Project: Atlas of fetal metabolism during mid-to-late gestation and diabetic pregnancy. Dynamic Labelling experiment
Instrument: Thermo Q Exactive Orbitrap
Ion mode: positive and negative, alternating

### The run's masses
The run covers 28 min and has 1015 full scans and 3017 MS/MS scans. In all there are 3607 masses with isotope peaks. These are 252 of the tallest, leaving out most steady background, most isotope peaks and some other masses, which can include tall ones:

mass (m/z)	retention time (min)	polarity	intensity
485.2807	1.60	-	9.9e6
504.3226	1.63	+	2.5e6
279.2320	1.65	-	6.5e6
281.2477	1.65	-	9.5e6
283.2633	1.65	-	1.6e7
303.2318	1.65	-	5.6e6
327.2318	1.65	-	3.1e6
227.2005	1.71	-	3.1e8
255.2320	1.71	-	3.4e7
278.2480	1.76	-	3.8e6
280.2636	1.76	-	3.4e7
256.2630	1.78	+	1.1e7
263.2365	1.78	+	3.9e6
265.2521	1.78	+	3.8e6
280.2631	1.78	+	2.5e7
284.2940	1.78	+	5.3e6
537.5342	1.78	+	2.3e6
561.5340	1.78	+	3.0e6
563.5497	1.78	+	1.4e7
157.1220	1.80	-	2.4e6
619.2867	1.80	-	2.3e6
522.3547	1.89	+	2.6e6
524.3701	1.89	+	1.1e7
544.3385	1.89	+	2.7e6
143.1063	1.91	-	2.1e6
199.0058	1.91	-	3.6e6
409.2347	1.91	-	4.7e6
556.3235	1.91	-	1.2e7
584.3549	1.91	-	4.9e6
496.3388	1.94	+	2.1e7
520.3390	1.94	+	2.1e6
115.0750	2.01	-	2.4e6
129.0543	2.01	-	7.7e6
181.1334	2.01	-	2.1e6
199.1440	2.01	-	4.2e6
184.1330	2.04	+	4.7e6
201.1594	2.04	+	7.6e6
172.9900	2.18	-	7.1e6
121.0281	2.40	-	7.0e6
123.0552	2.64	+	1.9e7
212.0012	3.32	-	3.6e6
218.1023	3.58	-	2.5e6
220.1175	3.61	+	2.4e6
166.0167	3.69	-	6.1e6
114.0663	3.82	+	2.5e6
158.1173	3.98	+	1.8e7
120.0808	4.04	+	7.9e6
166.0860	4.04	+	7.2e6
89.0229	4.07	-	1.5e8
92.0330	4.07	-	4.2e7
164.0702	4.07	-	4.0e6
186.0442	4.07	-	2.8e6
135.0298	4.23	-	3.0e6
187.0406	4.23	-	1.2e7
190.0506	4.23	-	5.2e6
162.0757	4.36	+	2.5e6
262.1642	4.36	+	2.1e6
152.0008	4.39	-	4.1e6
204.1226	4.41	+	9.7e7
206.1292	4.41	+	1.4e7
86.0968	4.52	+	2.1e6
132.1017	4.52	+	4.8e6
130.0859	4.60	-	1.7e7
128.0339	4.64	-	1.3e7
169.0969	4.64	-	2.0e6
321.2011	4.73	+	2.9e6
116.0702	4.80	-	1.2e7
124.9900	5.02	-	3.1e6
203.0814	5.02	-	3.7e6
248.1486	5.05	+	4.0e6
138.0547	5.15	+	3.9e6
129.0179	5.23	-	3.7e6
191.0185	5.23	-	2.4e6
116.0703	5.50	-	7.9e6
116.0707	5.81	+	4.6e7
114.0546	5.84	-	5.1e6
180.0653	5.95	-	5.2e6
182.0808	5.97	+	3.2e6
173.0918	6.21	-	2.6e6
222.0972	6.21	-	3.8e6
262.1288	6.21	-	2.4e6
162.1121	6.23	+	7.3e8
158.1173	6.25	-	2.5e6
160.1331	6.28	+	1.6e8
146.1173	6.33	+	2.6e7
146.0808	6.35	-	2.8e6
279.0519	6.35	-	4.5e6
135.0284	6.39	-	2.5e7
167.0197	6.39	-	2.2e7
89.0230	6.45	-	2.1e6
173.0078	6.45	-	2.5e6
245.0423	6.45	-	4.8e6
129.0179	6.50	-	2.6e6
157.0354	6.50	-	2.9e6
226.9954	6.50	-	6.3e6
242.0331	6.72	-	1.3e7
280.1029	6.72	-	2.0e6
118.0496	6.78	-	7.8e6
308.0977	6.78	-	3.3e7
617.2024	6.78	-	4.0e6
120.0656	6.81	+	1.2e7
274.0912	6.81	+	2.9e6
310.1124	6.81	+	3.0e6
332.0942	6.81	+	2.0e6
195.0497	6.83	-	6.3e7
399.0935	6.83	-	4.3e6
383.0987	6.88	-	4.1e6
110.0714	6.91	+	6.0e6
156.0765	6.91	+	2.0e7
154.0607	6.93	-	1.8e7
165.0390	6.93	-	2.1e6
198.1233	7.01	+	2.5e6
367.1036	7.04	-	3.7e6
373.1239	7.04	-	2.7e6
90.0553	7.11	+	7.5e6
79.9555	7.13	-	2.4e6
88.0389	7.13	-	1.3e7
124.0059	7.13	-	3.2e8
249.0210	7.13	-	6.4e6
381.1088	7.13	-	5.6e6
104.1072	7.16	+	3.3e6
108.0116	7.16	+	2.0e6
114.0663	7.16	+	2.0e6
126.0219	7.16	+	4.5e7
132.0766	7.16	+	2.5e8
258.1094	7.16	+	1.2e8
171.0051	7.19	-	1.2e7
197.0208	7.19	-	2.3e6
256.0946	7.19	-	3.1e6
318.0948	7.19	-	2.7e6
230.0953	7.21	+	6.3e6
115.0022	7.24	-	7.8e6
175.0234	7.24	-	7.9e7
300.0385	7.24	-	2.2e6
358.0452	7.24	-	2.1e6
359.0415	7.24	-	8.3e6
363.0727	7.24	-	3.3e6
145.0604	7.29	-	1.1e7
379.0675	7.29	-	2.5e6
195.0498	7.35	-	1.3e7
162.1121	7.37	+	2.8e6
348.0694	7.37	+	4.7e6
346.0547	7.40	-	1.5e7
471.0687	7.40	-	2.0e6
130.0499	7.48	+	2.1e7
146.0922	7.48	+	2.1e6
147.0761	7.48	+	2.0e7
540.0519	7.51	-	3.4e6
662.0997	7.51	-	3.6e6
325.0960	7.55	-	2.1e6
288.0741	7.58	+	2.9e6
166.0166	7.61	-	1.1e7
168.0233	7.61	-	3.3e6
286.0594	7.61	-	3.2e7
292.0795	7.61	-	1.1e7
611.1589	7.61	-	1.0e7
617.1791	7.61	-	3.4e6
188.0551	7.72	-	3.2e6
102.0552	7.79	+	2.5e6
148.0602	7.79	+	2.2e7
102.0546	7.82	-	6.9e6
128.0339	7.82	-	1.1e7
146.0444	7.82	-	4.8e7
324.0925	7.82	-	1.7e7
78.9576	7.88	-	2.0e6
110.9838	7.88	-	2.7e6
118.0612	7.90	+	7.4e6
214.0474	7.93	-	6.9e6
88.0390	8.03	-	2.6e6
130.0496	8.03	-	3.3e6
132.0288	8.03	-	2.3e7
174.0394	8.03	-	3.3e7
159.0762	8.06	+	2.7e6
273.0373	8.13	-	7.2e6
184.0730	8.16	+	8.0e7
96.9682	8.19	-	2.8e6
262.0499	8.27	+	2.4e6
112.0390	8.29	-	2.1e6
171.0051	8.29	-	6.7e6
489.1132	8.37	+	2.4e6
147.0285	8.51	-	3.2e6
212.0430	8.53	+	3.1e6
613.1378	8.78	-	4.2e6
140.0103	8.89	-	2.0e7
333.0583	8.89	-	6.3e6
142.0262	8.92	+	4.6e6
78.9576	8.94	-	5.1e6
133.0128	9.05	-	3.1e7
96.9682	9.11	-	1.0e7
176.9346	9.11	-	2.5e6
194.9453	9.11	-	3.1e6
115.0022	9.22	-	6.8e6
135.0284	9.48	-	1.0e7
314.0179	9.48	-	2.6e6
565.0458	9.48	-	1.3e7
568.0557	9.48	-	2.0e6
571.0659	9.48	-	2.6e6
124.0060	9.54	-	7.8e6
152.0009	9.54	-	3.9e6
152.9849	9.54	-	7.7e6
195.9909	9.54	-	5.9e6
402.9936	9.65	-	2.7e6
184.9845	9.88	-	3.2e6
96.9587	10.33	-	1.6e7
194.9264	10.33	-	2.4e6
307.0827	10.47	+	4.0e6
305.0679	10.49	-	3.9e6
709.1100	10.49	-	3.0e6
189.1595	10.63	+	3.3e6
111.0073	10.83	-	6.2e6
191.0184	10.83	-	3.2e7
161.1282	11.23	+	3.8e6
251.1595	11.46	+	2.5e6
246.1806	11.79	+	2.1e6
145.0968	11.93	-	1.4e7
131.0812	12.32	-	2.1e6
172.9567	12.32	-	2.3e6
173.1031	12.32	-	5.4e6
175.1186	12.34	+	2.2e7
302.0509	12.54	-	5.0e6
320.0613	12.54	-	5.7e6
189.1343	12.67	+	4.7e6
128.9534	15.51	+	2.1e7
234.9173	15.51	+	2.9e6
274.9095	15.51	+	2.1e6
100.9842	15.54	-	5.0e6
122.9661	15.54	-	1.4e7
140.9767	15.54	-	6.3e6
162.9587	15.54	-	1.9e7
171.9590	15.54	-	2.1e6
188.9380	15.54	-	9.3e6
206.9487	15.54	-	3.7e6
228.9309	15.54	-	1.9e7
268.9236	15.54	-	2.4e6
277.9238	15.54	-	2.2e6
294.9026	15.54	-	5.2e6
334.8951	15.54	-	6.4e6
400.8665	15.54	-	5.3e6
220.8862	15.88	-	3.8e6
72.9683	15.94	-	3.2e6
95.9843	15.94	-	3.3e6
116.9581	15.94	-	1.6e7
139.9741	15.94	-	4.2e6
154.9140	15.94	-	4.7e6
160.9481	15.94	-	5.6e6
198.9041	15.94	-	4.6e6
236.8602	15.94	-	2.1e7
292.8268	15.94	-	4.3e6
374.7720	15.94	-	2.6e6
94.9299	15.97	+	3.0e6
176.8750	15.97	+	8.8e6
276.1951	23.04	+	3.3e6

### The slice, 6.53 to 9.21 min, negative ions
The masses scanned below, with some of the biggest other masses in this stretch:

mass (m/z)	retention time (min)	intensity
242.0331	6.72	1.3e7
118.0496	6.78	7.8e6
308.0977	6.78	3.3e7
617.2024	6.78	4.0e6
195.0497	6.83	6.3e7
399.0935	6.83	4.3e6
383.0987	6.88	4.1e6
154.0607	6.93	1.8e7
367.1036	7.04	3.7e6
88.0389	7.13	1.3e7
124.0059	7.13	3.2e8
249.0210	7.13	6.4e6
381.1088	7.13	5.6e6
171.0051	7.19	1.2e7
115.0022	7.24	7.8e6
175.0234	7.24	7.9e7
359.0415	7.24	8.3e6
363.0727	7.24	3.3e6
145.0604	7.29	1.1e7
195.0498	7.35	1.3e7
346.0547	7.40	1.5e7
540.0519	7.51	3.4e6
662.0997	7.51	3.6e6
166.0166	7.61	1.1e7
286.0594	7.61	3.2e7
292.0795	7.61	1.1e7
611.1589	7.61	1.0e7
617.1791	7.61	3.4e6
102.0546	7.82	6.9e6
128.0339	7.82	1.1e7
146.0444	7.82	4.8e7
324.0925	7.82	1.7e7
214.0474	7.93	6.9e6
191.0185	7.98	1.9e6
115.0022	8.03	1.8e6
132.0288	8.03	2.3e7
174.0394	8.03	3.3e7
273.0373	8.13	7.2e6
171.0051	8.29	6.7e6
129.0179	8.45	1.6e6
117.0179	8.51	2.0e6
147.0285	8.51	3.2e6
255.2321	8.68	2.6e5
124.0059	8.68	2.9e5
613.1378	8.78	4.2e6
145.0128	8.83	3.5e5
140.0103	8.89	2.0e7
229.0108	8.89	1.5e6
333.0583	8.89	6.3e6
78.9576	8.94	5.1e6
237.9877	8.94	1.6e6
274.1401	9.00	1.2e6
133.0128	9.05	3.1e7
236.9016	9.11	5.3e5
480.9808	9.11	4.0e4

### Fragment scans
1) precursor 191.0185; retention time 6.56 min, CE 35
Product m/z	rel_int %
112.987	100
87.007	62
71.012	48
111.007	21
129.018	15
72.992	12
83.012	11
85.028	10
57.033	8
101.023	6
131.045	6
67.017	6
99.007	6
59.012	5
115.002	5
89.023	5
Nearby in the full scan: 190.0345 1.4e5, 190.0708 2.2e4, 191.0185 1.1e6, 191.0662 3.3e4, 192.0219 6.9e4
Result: Ion formula C6H7O7-; adduct and structure open. Another ion of the same compound would help confirm this.

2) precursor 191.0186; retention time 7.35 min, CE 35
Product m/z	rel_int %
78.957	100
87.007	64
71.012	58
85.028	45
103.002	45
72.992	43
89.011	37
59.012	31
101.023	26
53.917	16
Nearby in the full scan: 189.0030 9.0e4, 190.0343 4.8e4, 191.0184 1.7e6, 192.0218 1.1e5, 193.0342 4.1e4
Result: Ion formula C6H7O7-; adduct and structure open. This scan alone may not settle the call. Some main peaks are unassigned, so the spectrum may be mixed.

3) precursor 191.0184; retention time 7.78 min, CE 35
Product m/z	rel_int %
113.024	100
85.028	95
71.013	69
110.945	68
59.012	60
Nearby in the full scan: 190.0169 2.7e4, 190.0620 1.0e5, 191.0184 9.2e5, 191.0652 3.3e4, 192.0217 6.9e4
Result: Tentative composition C6H7O7-. Some main peaks are unassigned, so the spectrum may be mixed.

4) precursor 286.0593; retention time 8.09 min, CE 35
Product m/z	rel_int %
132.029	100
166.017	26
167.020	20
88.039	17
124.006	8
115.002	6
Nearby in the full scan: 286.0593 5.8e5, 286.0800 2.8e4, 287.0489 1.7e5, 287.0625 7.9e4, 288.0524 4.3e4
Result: Tentative composition C8H16NO8S-. This scan alone may not settle the call.

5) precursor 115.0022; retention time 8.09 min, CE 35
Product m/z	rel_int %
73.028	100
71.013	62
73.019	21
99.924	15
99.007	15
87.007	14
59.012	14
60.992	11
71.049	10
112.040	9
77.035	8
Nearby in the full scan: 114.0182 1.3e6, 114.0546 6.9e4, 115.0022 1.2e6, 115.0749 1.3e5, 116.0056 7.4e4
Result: Neutral losses: CO to 87.007, CO2 to 71.013.

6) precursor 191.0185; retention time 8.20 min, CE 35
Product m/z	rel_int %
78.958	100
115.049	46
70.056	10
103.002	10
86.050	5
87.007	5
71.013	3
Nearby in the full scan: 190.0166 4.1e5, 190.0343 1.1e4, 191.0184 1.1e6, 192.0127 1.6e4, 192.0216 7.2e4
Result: Ion formula C6H7O7-; adduct and structure open. This scan alone may not settle the call. Some main peaks are unassigned, so the spectrum may be mixed.

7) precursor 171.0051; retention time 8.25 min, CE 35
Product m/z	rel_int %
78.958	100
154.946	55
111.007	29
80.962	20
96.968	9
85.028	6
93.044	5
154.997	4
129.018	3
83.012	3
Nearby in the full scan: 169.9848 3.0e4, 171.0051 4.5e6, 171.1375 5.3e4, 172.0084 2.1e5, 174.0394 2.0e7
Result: Ion formula C3H8O6P-; adduct and structure open. This scan alone may not settle the call. Some main peaks are unassigned, so the spectrum may be mixed.

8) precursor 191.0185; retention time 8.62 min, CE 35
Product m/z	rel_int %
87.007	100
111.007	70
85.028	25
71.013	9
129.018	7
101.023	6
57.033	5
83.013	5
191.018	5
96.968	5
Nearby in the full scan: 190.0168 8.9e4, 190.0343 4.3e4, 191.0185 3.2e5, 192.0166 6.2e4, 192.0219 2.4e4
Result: Ion formula C6H7O7-; adduct and structure open. This scan alone may not settle the call.

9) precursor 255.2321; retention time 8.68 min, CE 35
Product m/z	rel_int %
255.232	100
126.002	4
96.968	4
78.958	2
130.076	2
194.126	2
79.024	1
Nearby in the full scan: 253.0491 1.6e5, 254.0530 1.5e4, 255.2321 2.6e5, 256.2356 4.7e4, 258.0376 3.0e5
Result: Tentative composition C16H31O2-. This scan alone may not settle the call.

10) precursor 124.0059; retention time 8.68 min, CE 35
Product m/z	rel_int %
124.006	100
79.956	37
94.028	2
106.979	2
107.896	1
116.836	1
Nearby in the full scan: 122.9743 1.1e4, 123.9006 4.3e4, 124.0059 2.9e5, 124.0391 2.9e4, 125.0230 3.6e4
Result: Reads as inorganic or metal-containing ion. Estimated probability 0.80.

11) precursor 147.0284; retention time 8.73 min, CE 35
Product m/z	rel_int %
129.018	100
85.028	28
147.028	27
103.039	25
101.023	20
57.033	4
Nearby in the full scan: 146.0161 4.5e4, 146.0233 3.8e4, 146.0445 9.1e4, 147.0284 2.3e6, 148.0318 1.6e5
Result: Ion formula C5H7O5-; adduct and structure open. This scan alone may not settle the call.

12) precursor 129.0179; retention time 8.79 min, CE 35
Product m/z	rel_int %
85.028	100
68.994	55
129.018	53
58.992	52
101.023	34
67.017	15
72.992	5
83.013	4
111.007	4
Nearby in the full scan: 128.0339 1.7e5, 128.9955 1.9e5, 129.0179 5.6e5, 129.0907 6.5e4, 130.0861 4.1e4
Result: Neutral losses: CO to 101.023, CO2 to 85.028.

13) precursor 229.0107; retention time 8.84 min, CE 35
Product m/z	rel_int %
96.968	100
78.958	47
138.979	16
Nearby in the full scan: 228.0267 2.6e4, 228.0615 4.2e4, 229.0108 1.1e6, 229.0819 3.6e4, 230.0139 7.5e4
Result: Tentative composition C5H10O8P-. Another ion of the same compound would help confirm this.

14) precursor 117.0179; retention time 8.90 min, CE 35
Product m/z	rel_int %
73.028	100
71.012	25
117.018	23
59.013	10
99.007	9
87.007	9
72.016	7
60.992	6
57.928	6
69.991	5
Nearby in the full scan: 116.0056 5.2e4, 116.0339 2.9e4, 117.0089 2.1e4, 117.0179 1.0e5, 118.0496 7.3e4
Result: Neutral losses: CO2 to 73.028, CH2O2 to 71.012.

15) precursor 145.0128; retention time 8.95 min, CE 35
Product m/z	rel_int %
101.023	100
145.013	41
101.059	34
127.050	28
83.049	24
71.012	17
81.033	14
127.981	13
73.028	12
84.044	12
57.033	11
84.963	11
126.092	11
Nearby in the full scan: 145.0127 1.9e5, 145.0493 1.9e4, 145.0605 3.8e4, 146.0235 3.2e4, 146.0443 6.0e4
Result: Ion formula C5H5O5-; adduct and structure open.

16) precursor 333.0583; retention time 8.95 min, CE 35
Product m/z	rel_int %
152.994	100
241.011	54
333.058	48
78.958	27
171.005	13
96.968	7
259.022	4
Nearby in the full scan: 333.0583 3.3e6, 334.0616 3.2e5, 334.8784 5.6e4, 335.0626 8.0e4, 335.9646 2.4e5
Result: Tentative composition C9H18O11P-. Another ion of the same compound would help confirm this.

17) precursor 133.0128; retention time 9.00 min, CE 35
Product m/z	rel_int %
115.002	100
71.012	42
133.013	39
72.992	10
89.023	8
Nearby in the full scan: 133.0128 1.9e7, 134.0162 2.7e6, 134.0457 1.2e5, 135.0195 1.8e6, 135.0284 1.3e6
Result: Ion formula C4H5O5-; adduct and structure open. This scan alone may not settle the call.

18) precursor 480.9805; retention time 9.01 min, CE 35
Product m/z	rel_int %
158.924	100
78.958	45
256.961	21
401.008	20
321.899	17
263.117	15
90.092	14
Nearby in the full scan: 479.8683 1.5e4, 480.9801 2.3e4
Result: [M-H]- of C10H17N2O14P3; best candidate, uncertain: TTP, Cc1cn(C2CC(O)C(COP(=O)(O)OP(=O)(O)OP(=O)(O)O)O2)c(=O)[nH]c1=O. Some main peaks are unassigned, so the spectrum may be mixed.

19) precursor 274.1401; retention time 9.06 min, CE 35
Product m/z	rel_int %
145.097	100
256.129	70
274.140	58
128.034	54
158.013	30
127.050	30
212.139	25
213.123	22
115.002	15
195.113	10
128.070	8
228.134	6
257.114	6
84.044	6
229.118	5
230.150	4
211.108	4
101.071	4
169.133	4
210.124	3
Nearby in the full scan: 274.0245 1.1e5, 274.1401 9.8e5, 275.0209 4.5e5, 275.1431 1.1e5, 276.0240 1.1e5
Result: Ion formula C11H20N3O5-; adduct and structure open.

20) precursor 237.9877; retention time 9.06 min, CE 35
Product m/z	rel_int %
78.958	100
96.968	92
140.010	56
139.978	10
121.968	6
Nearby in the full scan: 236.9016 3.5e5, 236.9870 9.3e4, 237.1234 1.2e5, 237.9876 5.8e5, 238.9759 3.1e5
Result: Reads as inorganic or metal-containing ion. Estimated probability 0.80.

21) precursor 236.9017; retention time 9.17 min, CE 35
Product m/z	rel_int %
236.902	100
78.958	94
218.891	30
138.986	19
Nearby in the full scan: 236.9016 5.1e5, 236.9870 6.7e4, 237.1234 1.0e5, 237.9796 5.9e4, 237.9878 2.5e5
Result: Reads as inorganic or metal-containing ion. Estimated probability 0.80.

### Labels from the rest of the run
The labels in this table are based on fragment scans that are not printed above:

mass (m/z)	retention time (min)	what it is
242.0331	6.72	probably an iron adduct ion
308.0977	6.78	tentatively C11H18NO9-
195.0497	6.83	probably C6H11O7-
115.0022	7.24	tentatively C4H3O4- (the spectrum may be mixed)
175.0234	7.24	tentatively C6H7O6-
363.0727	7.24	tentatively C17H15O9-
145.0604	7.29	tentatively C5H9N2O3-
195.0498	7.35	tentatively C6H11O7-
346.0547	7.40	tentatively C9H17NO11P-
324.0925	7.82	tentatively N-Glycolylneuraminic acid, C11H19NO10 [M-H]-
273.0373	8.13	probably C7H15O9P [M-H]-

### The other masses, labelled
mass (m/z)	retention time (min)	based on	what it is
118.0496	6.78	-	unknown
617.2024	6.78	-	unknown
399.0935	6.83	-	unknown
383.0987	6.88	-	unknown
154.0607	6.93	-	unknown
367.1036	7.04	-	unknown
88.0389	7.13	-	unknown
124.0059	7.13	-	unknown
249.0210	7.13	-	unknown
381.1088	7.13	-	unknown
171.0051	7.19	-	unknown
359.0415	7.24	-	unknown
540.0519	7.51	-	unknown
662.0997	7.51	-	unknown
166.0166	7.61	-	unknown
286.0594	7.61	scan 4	tentatively C8H16NO8S-
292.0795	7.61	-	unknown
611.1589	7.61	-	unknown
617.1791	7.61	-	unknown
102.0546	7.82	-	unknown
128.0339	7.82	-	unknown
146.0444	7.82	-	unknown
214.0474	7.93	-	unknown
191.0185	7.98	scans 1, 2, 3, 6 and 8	probably C6H7O7-
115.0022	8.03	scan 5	unknown
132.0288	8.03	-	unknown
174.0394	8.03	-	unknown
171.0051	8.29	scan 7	probably C3H8O6P- (the spectrum may be mixed)
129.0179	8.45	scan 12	unknown
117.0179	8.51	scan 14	unknown
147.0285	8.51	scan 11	probably C5H7O5-
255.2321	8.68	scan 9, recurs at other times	tentatively C16H31O2- (perhaps background, or a peak's tail)
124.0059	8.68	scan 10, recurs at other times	probably an inorganic or metal-containing ion (perhaps background, or a peak's tail)
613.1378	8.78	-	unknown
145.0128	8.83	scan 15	probably C5H5O5-
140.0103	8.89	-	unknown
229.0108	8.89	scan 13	tentatively C5H10O8P-
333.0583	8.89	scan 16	tentatively C9H18O11P-
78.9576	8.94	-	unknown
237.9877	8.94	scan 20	probably an inorganic or metal-containing ion
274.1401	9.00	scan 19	probably C11H20N3O5-
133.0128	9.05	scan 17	probably C4H5O5-
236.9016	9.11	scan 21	probably an inorganic or metal-containing ion
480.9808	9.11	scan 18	tentatively TTP, C10H17N2O14P3 [M-H]- (the spectrum may be mixed)